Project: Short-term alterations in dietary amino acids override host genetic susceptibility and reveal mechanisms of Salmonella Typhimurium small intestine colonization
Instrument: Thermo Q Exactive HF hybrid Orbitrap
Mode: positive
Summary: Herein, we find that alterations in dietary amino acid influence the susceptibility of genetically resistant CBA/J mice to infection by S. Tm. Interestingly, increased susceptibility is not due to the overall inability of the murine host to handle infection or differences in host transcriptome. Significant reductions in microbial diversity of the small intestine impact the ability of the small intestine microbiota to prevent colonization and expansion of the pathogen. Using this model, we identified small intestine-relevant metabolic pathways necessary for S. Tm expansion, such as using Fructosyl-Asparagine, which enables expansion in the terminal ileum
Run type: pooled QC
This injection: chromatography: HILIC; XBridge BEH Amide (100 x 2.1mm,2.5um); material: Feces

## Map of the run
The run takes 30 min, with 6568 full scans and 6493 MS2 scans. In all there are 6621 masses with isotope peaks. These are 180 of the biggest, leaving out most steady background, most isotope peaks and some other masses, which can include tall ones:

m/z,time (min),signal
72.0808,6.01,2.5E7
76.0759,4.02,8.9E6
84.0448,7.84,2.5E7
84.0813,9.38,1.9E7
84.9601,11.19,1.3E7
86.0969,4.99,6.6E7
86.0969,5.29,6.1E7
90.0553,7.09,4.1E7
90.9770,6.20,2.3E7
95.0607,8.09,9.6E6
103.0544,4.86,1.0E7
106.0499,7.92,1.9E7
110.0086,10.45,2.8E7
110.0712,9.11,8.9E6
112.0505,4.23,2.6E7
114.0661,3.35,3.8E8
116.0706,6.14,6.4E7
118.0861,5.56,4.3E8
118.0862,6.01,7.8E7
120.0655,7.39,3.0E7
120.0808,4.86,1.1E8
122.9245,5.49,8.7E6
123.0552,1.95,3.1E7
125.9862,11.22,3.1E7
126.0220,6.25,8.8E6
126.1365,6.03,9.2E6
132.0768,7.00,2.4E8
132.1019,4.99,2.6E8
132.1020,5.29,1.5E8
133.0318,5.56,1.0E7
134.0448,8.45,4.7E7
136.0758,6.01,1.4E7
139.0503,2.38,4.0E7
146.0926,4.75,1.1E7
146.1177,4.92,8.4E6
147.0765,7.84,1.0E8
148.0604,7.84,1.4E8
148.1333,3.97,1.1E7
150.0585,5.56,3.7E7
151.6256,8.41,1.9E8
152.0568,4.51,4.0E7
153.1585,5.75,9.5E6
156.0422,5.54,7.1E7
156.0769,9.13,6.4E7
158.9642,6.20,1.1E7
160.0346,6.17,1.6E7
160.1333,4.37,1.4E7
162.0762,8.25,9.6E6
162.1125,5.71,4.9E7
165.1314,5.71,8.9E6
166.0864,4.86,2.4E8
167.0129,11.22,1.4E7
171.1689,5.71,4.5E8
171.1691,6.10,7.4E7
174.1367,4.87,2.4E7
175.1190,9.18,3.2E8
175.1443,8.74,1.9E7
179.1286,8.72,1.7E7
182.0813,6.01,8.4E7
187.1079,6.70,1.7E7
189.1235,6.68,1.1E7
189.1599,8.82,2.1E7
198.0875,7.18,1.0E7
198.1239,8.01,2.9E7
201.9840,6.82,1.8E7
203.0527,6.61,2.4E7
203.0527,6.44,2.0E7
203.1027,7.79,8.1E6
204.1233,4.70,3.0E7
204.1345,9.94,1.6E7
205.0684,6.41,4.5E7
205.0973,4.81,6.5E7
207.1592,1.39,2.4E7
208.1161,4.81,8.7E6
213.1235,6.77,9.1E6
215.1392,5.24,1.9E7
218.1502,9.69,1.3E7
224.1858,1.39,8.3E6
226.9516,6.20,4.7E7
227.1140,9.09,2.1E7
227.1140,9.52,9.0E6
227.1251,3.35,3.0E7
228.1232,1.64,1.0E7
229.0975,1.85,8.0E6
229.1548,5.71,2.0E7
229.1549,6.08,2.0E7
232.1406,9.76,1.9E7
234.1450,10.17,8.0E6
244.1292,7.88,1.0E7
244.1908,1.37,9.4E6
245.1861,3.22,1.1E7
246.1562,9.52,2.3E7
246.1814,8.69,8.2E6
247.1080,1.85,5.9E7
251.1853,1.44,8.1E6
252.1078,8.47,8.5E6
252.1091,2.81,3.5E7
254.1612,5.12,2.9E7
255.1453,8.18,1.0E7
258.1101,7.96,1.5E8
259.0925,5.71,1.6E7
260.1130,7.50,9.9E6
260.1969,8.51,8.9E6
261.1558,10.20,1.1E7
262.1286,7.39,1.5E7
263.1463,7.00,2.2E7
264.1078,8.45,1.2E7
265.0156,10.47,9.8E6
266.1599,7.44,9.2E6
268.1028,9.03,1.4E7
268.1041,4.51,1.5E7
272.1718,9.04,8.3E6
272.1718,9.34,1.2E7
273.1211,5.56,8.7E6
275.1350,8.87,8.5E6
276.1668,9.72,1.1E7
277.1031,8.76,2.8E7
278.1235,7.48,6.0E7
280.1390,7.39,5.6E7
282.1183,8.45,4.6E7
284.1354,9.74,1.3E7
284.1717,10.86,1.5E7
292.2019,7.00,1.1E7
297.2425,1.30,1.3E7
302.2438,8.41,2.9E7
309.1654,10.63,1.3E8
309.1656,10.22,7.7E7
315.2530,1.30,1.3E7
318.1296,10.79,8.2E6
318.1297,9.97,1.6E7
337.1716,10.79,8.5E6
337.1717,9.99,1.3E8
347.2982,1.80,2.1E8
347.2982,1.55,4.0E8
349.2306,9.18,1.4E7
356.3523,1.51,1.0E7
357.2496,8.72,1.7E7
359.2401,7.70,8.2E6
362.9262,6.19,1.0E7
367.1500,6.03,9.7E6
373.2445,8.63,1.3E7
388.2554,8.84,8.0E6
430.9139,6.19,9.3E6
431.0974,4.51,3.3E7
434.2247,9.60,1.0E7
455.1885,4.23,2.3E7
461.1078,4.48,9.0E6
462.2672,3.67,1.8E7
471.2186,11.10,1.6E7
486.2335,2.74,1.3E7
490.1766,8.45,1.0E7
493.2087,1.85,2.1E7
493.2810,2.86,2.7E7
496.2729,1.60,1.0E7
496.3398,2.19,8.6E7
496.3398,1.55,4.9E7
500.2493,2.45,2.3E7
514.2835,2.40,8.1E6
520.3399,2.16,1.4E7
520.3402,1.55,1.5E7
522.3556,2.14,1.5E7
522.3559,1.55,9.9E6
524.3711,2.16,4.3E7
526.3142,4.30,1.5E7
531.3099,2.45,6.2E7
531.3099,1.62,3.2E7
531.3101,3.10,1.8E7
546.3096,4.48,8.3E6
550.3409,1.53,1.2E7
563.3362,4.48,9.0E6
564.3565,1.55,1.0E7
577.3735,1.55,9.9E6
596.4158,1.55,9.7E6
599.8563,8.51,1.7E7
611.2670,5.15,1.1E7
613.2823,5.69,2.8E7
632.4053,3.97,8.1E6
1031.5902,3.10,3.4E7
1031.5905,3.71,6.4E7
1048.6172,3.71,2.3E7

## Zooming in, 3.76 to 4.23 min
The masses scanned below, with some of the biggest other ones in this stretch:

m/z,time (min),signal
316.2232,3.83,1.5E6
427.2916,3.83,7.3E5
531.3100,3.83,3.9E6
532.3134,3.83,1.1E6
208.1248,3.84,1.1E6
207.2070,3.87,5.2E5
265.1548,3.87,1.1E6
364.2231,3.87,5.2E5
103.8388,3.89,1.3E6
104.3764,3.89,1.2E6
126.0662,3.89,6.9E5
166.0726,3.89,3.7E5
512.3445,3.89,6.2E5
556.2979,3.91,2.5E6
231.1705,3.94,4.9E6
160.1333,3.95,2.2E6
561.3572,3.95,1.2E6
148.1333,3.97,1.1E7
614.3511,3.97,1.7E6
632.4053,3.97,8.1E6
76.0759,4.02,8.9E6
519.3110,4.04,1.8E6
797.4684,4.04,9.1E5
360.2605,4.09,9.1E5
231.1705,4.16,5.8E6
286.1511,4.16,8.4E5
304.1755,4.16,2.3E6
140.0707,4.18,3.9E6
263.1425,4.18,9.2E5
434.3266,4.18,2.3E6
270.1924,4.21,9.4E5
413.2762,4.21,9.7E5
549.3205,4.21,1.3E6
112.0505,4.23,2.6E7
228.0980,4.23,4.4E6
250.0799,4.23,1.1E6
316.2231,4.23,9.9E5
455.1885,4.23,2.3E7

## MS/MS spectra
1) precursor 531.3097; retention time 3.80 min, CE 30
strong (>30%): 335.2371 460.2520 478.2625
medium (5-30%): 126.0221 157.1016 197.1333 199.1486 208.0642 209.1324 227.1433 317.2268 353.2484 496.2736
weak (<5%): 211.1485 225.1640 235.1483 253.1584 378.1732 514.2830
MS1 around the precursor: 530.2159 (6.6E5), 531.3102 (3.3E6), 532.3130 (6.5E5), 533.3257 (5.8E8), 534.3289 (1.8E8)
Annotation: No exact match. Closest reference: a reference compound, CC(CCC(=O)O)C1CCC2C3C(O)CC4CC(NCCS(=O)(=O)O)CCC4(C)C3CC(O)C12C ([M+NH4]+ 533.3255), shifted by -2.0157 (-H2). Ion C26H47N2O7S+, neutral C26H43NO7S. The formula is firmer than the structure.
Fragment ions: 514.2830 = C26H44NO7S+ loss of NH3; 496.2736 = C26H42NO6S+ loss of H2O + NH3; 478.2625 = C26H40NO5S+ loss of 2 H2O + NH3; 460.2520 = C26H38NO4S+; 353.2484 = C24H33O2+; 227.1433 = C16H19O+; 225.1640 = C17H21+; 211.1485 = C16H19+; 199.1486 = C15H19+; 197.1333 = C15H17+; 157.1016 = C12H13+; 126.0221 = C2H8NO3S+

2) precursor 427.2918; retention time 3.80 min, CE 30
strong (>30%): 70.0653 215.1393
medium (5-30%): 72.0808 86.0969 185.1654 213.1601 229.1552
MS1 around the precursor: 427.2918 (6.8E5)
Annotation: Ion C21H39N4O5+, likely [M+H]+ of C21H38N4O5; structure open. Confidence 1.00. Class: Polypeptides.
Fragment ions: 229.1552 = C11H21N2O3+; 215.1393 = C10H19N2O3+; 213.1601 = C11H21N2O2+; 185.1654 = C10H21N2O+; 86.0969 = C5H12N+; 72.0808 = C4H10N+; 70.0653 = C4H8N+
Ranked candidates for C21H38N4O5 [M+H]+: CC(C)CC(NC(=O)C(N)C(C)C)C(=O)N1CCCC1C(=O)NC(C(=O)O)C(C)C: 0.15; CCC(C)C(NC(=O)C(N)C(C)C)C(=O)N1CCCC1C(=O)NC(C(=O)O)C(C)C (in silico): 0.07; not listed: 0.78

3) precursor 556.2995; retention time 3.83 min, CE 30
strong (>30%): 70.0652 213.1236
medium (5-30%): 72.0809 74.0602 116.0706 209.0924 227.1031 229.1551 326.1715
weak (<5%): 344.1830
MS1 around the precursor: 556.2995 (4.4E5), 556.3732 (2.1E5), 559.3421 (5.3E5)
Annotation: Ion C25H42N5O9+, likely [M+H]+ of C25H41N5O9; structure open. Confidence 0.98.
Fragment ions: 326.1715 = C15H24N3O5+; 229.1551 = C11H21N2O3+; 227.1031 = C10H15N2O4+; 213.1236 = C10H17N2O3+; 209.0924 = C10H13N2O3+; 116.0706 = C5H10NO2+; 74.0602 = C3H8NO+; 72.0809 = C4H10N+; 70.0652 = C4H8N+
Ranked candidates for C25H41N5O9 [M+H]+: CC(=O)NC(C(=O)NC(C(=O)NC(C(=O)N1CCCC1C(=O)N1CCCC1C(=O)O)C(C)C)C(C)O)C(C)O (in silico): 0.20; not listed: 0.80

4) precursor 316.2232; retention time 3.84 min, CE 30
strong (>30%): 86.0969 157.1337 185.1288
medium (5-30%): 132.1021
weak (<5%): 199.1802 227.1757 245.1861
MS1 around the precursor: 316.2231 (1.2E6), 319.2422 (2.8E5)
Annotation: Ion C15H30N3O4+, likely [M+H]+ of C15H29N3O4; structure open. Confidence 0.99.
Fragment ions: 185.1288 = C9H17N2O2+; 157.1337 = C8H17N2O+; 132.1021 = C6H14NO2+; 86.0969 = C5H12N+
Ranked candidates for C15H29N3O4 [M+H]+: Ala-Ile-Ile, CCC(C)C(NC(=O)C(NC(=O)C(C)N)C(C)CC)C(=O)O: 0.08; Ala-Ile-Leu, CCC(C)C(NC(=O)C(C)N)C(=O)NC(CC(C)C)C(=O)O: 0.06; Ala-Leu-Ile, CCC(C)C(NC(=O)C(CC(C)C)NC(=O)C(C)N)C(=O)O: 0.05; Ala-Leu-Leu, CC(C)CC(NC(=O)C(CC(C)C)NC(=O)C(C)N)C(=O)O: 0.03; not listed: 0.78

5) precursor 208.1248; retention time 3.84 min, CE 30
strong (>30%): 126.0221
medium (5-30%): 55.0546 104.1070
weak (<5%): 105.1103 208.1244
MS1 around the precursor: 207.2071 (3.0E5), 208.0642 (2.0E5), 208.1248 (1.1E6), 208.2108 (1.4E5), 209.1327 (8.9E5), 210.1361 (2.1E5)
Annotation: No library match. No formula scored well.

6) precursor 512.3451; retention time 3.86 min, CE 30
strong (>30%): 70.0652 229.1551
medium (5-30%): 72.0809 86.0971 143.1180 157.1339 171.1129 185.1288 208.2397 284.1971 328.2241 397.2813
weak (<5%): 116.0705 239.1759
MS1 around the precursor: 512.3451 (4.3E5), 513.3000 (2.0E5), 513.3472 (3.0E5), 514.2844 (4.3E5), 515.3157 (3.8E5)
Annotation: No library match. No formula scored well. By mass alone: 171.1129 C8H15N2O2+, 157.1339 C8H17N2O+, 143.1180 C7H15N2O+, 72.0809 C4H10N+, 70.0652 C4H8N+. Possible markers: 70.0652 (proline immonium).

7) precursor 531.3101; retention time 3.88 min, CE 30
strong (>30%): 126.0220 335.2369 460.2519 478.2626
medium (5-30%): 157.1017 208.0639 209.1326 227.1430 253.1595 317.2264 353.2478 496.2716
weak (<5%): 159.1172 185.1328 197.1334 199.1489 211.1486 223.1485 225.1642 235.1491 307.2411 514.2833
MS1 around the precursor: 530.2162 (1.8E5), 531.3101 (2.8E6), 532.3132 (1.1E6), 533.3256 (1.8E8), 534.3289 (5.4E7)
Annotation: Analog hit: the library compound | CC(CCC(=O)O)C1CCC2C3C(O)CC4CC(NCCS(=O)(=O)O)CCC4(C)C3CC(O)C12C | [M+NH4]+ | delta -2.0157 | -H2. Ion C26H47N2O7S+, neutral C26H43NO7S. The link is tentative.
Fragment ions: 514.2833 = C26H44NO7S+ loss of NH3; 478.2626 = C26H40NO5S+ loss of 2 H2O + NH3; 460.2519 = C26H38NO4S+; 307.2411 = C15H35N2O2S+; 253.1595 = C18H21O+; 235.1491 = C18H19+; 227.1430 = C16H19O+; 225.1642 = C17H21+; 211.1486 = C16H19+; 199.1489 = C15H19+; 197.1334 = C15H17+; 185.1328 = C14H17+; 159.1172 = C12H15+; 157.1017 = C12H13+; 126.0220 = C2H8NO3S+

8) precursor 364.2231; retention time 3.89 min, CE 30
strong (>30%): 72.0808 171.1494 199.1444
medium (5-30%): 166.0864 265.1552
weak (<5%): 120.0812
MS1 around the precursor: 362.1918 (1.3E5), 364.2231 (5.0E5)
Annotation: Likely Val-Val-Phe, CC(C)C(N)C(=O)NC(C(=O)NC(Cc1ccccc1)C(=O)O)C(C)C or a close isomer (C19H29N3O4, [M+H]+). Confidence 0.76. Class: Polypeptides.
Fragment ions: 265.1552 = C14H21N2O3+ loss of C5H9NO; 199.1444 = C10H19N2O2+; 171.1494 = C9H19N2O+; 166.0864 = C9H12NO2+; 120.0812 = C8H10N+; 72.0808 = C4H10N+

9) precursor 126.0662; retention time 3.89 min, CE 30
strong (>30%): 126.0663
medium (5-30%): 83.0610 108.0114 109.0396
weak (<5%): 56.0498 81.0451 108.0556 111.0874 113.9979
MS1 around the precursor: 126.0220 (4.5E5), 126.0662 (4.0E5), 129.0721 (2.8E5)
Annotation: Ion C5H8N3O+, likely [M+H]+ of C5H7N3O; structure open. Confidence 0.95. Class: Diazines.
Fragment ions: 126.0663 = C5H8N3O+ precursor; 109.0396 = C5H5N2O+ loss of NH3; 108.0556 = C5H6N3+ loss of H2O; 83.0610 = C4H7N2+ loss of HNCO; 81.0451 = C4H5N2+ loss of CH3NO; 56.0498 = C3H6N+ loss of C2H2N2O
Ranked candidates for C5H7N3O [M+H]+: 5-methylcytosine, Cc1cnc(=O)[nH]c1N: 0.50; 1-Methylcytosine, Cn1ccc(N)nc1=O: 0.04; not listed: 0.46

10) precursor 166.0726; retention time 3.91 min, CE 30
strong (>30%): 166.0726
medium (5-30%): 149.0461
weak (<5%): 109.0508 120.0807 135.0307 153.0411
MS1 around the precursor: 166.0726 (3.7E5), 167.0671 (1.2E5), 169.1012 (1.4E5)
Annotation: Ion formula C6H8N5O+; adduct and structure open. Confidence 1.00.
Fragment ions: 166.0726 = C6H8N5O+ precursor; 149.0461 = C6H5N4O+ loss of NH3; 135.0307 = C5H3N4O+ loss of CH5N; 109.0508 = C4H5N4+ loss of C2H3NO

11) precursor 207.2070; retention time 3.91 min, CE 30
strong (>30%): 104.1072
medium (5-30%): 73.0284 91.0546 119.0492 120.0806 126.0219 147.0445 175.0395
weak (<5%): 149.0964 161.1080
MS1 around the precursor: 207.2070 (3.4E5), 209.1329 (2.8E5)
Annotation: Ion formula C10H27N2O2+; adduct and structure open. Confidence 0.98.
Fragment ions: 104.1072 = C5H14NO+; 73.0284 = C3H5O2+

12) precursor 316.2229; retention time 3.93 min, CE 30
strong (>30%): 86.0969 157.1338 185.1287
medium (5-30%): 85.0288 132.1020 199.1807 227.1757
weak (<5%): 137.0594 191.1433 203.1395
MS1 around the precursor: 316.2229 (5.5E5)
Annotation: Ion C15H30N3O4+, likely [M+H]+ of C15H29N3O4; structure open. Confidence 0.96.
Fragment ions: 227.1757 = C12H23N2O2+ loss of C3H7NO2; 199.1807 = C11H23N2O+; 185.1287 = C9H17N2O2+; 157.1338 = C8H17N2O+; 137.0594 = C8H9O2+; 132.1020 = C6H14NO2+; 86.0969 = C5H12N+; 85.0288 = C4H5O2+
Ranked candidates for C15H29N3O4 [M+H]+: Ala-Ile-Ile, CCC(C)C(NC(=O)C(NC(=O)C(C)N)C(C)CC)C(=O)O: 0.08; Ala-Ile-Leu, CCC(C)C(NC(=O)C(C)N)C(=O)NC(CC(C)C)C(=O)O: 0.06; Ala-Leu-Ile, CCC(C)C(NC(=O)C(CC(C)C)NC(=O)C(C)N)C(=O)O: 0.05; Ala-Leu-Leu, CC(C)CC(NC(=O)C(CC(C)C)NC(=O)C(C)N)C(=O)O: 0.03; not listed: 0.78

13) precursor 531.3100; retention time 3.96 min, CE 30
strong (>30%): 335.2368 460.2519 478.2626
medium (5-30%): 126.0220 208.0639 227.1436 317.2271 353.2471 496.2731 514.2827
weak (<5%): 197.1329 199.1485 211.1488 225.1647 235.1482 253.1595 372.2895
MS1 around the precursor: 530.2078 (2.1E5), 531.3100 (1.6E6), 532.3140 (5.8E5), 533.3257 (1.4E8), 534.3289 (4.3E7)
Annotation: Ion C26H47N2O7S+, likely [M+NH4]+ of C26H43NO7S; structure open. Confidence 0.98.
Fragment ions: 514.2827 = C26H44NO7S+ loss of NH3; 496.2731 = C26H42NO6S+ loss of H2O + NH3; 478.2626 = C26H40NO5S+ loss of 2 H2O + NH3; 460.2519 = C26H38NO4S+; 317.2271 = C24H29+; 253.1595 = C18H21O+; 227.1436 = C16H19O+; 208.0639 = C7H14NO4S+; 126.0220 = C2H8NO3S+
Ranked candidates for C26H43NO7S [M+NH4]+: 7-oxo-taurodeoxycholate, CC(CCC(=O)NCCS(=O)(=O)O)C1CCC2C3C(=O)CC4CC(O)CCC4(C)C3CC(O)C12C: 0.44; not listed: 0.56

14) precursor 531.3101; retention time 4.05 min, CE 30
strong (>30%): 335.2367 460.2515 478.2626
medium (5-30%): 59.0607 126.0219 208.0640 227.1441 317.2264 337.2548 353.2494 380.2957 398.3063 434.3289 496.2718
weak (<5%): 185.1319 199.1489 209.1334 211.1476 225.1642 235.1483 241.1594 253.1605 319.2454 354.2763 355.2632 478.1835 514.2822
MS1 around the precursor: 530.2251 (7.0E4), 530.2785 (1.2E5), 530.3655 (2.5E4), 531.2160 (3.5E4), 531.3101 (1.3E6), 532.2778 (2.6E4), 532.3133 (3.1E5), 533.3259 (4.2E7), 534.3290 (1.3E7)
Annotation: Ion C26H47N2O7S+, likely [M+NH4]+ of C26H43NO7S; structure open. Confidence 0.94. Class: Steroids and steroid derivatives.
Fragment ions: 496.2718 = C26H42NO6S+ loss of H2O + NH3; 478.2626 = C26H40NO5S+ loss of 2 H2O + NH3; 460.2515 = C26H38NO4S+; 355.2632 = C24H35O2+; 227.1441 = C16H19O+; 209.1334 = C16H17+; 208.0640 = C7H14NO4S+; 199.1489 = C15H19+; 126.0219 = C2H8NO3S+; 59.0607 = C2H7N2+
Ranked candidates for C26H43NO7S [M+NH4]+: 7-oxo-taurodeoxycholate, CC(CCC(=O)NCCS(=O)(=O)O)C1CCC2C3C(=O)CC4CC(O)CCC4(C)C3CC(O)C12C: 0.44; not listed: 0.56

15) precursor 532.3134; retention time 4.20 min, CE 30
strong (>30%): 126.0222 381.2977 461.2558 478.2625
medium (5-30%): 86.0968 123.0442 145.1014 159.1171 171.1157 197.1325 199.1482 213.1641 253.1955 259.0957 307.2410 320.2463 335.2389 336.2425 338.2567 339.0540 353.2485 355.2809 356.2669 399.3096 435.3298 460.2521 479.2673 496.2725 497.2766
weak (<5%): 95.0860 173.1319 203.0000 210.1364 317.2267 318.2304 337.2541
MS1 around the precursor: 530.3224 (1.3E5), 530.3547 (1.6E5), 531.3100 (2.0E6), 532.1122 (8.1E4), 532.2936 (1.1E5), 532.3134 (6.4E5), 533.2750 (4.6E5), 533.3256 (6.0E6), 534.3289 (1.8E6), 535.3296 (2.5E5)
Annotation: Tentatively CC(CCC(=O)NCCS(=O)(=O)O)C1CCC2C3C(O)CC4CC(=O)CCC4(C)C3CC(O)C12C or a related isomer (C26H43NO7S, [M+NH4]+). What was isolated is the M+1 isotope of that ion. Confidence 0.66.

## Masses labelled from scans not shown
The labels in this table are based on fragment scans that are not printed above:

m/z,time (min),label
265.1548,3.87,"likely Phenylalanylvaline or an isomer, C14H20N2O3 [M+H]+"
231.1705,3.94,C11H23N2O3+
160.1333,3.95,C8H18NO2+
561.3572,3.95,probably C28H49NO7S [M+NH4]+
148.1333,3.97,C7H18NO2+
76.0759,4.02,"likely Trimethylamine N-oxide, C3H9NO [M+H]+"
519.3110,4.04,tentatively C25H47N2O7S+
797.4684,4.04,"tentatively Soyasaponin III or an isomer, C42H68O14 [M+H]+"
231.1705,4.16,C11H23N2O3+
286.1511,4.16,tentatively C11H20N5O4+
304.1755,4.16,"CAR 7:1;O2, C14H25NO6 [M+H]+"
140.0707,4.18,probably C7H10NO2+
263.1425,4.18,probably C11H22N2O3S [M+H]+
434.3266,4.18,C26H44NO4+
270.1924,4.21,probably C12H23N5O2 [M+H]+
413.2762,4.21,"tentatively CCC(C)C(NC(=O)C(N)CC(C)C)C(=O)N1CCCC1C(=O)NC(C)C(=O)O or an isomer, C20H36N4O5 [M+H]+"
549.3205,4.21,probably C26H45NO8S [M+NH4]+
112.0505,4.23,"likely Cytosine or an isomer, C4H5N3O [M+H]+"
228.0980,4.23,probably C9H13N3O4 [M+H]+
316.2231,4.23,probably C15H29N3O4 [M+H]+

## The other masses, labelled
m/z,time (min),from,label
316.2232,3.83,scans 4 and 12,probably C15H29N3O4 [M+H]+
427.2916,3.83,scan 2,probably C21H38N4O5 [M+H]+
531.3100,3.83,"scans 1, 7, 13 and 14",probably C26H43NO7S [M+NH4]+
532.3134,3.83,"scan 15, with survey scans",probably an isotope peak of 531.3100
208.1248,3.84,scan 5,unknown
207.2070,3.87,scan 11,C10H27N2O2+
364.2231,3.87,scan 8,"likely Val-Val-Phe or an isomer, C19H29N3O4 [M+H]+"
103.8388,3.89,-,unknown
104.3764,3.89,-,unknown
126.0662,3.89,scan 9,probably C5H7N3O [M+H]+
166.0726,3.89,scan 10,C6H8N5O+
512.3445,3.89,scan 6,unknown
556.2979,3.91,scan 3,probably C25H41N5O9 [M+H]+
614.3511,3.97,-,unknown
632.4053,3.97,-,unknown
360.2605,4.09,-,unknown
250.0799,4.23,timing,probably [M+Na]+ of the molecule that gives 228.0980 (C9H13N3O4)
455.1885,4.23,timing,probably [2M+H]+ of the molecule that gives 228.0980 (C9H13N3O4)

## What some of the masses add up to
- At 4.23 min, 3 masses probably come from one molecule, C9H13N3O4: 228.0980 [M+H]+, 250.0799 [M+Na]+ and 455.1885 [2M+H]+.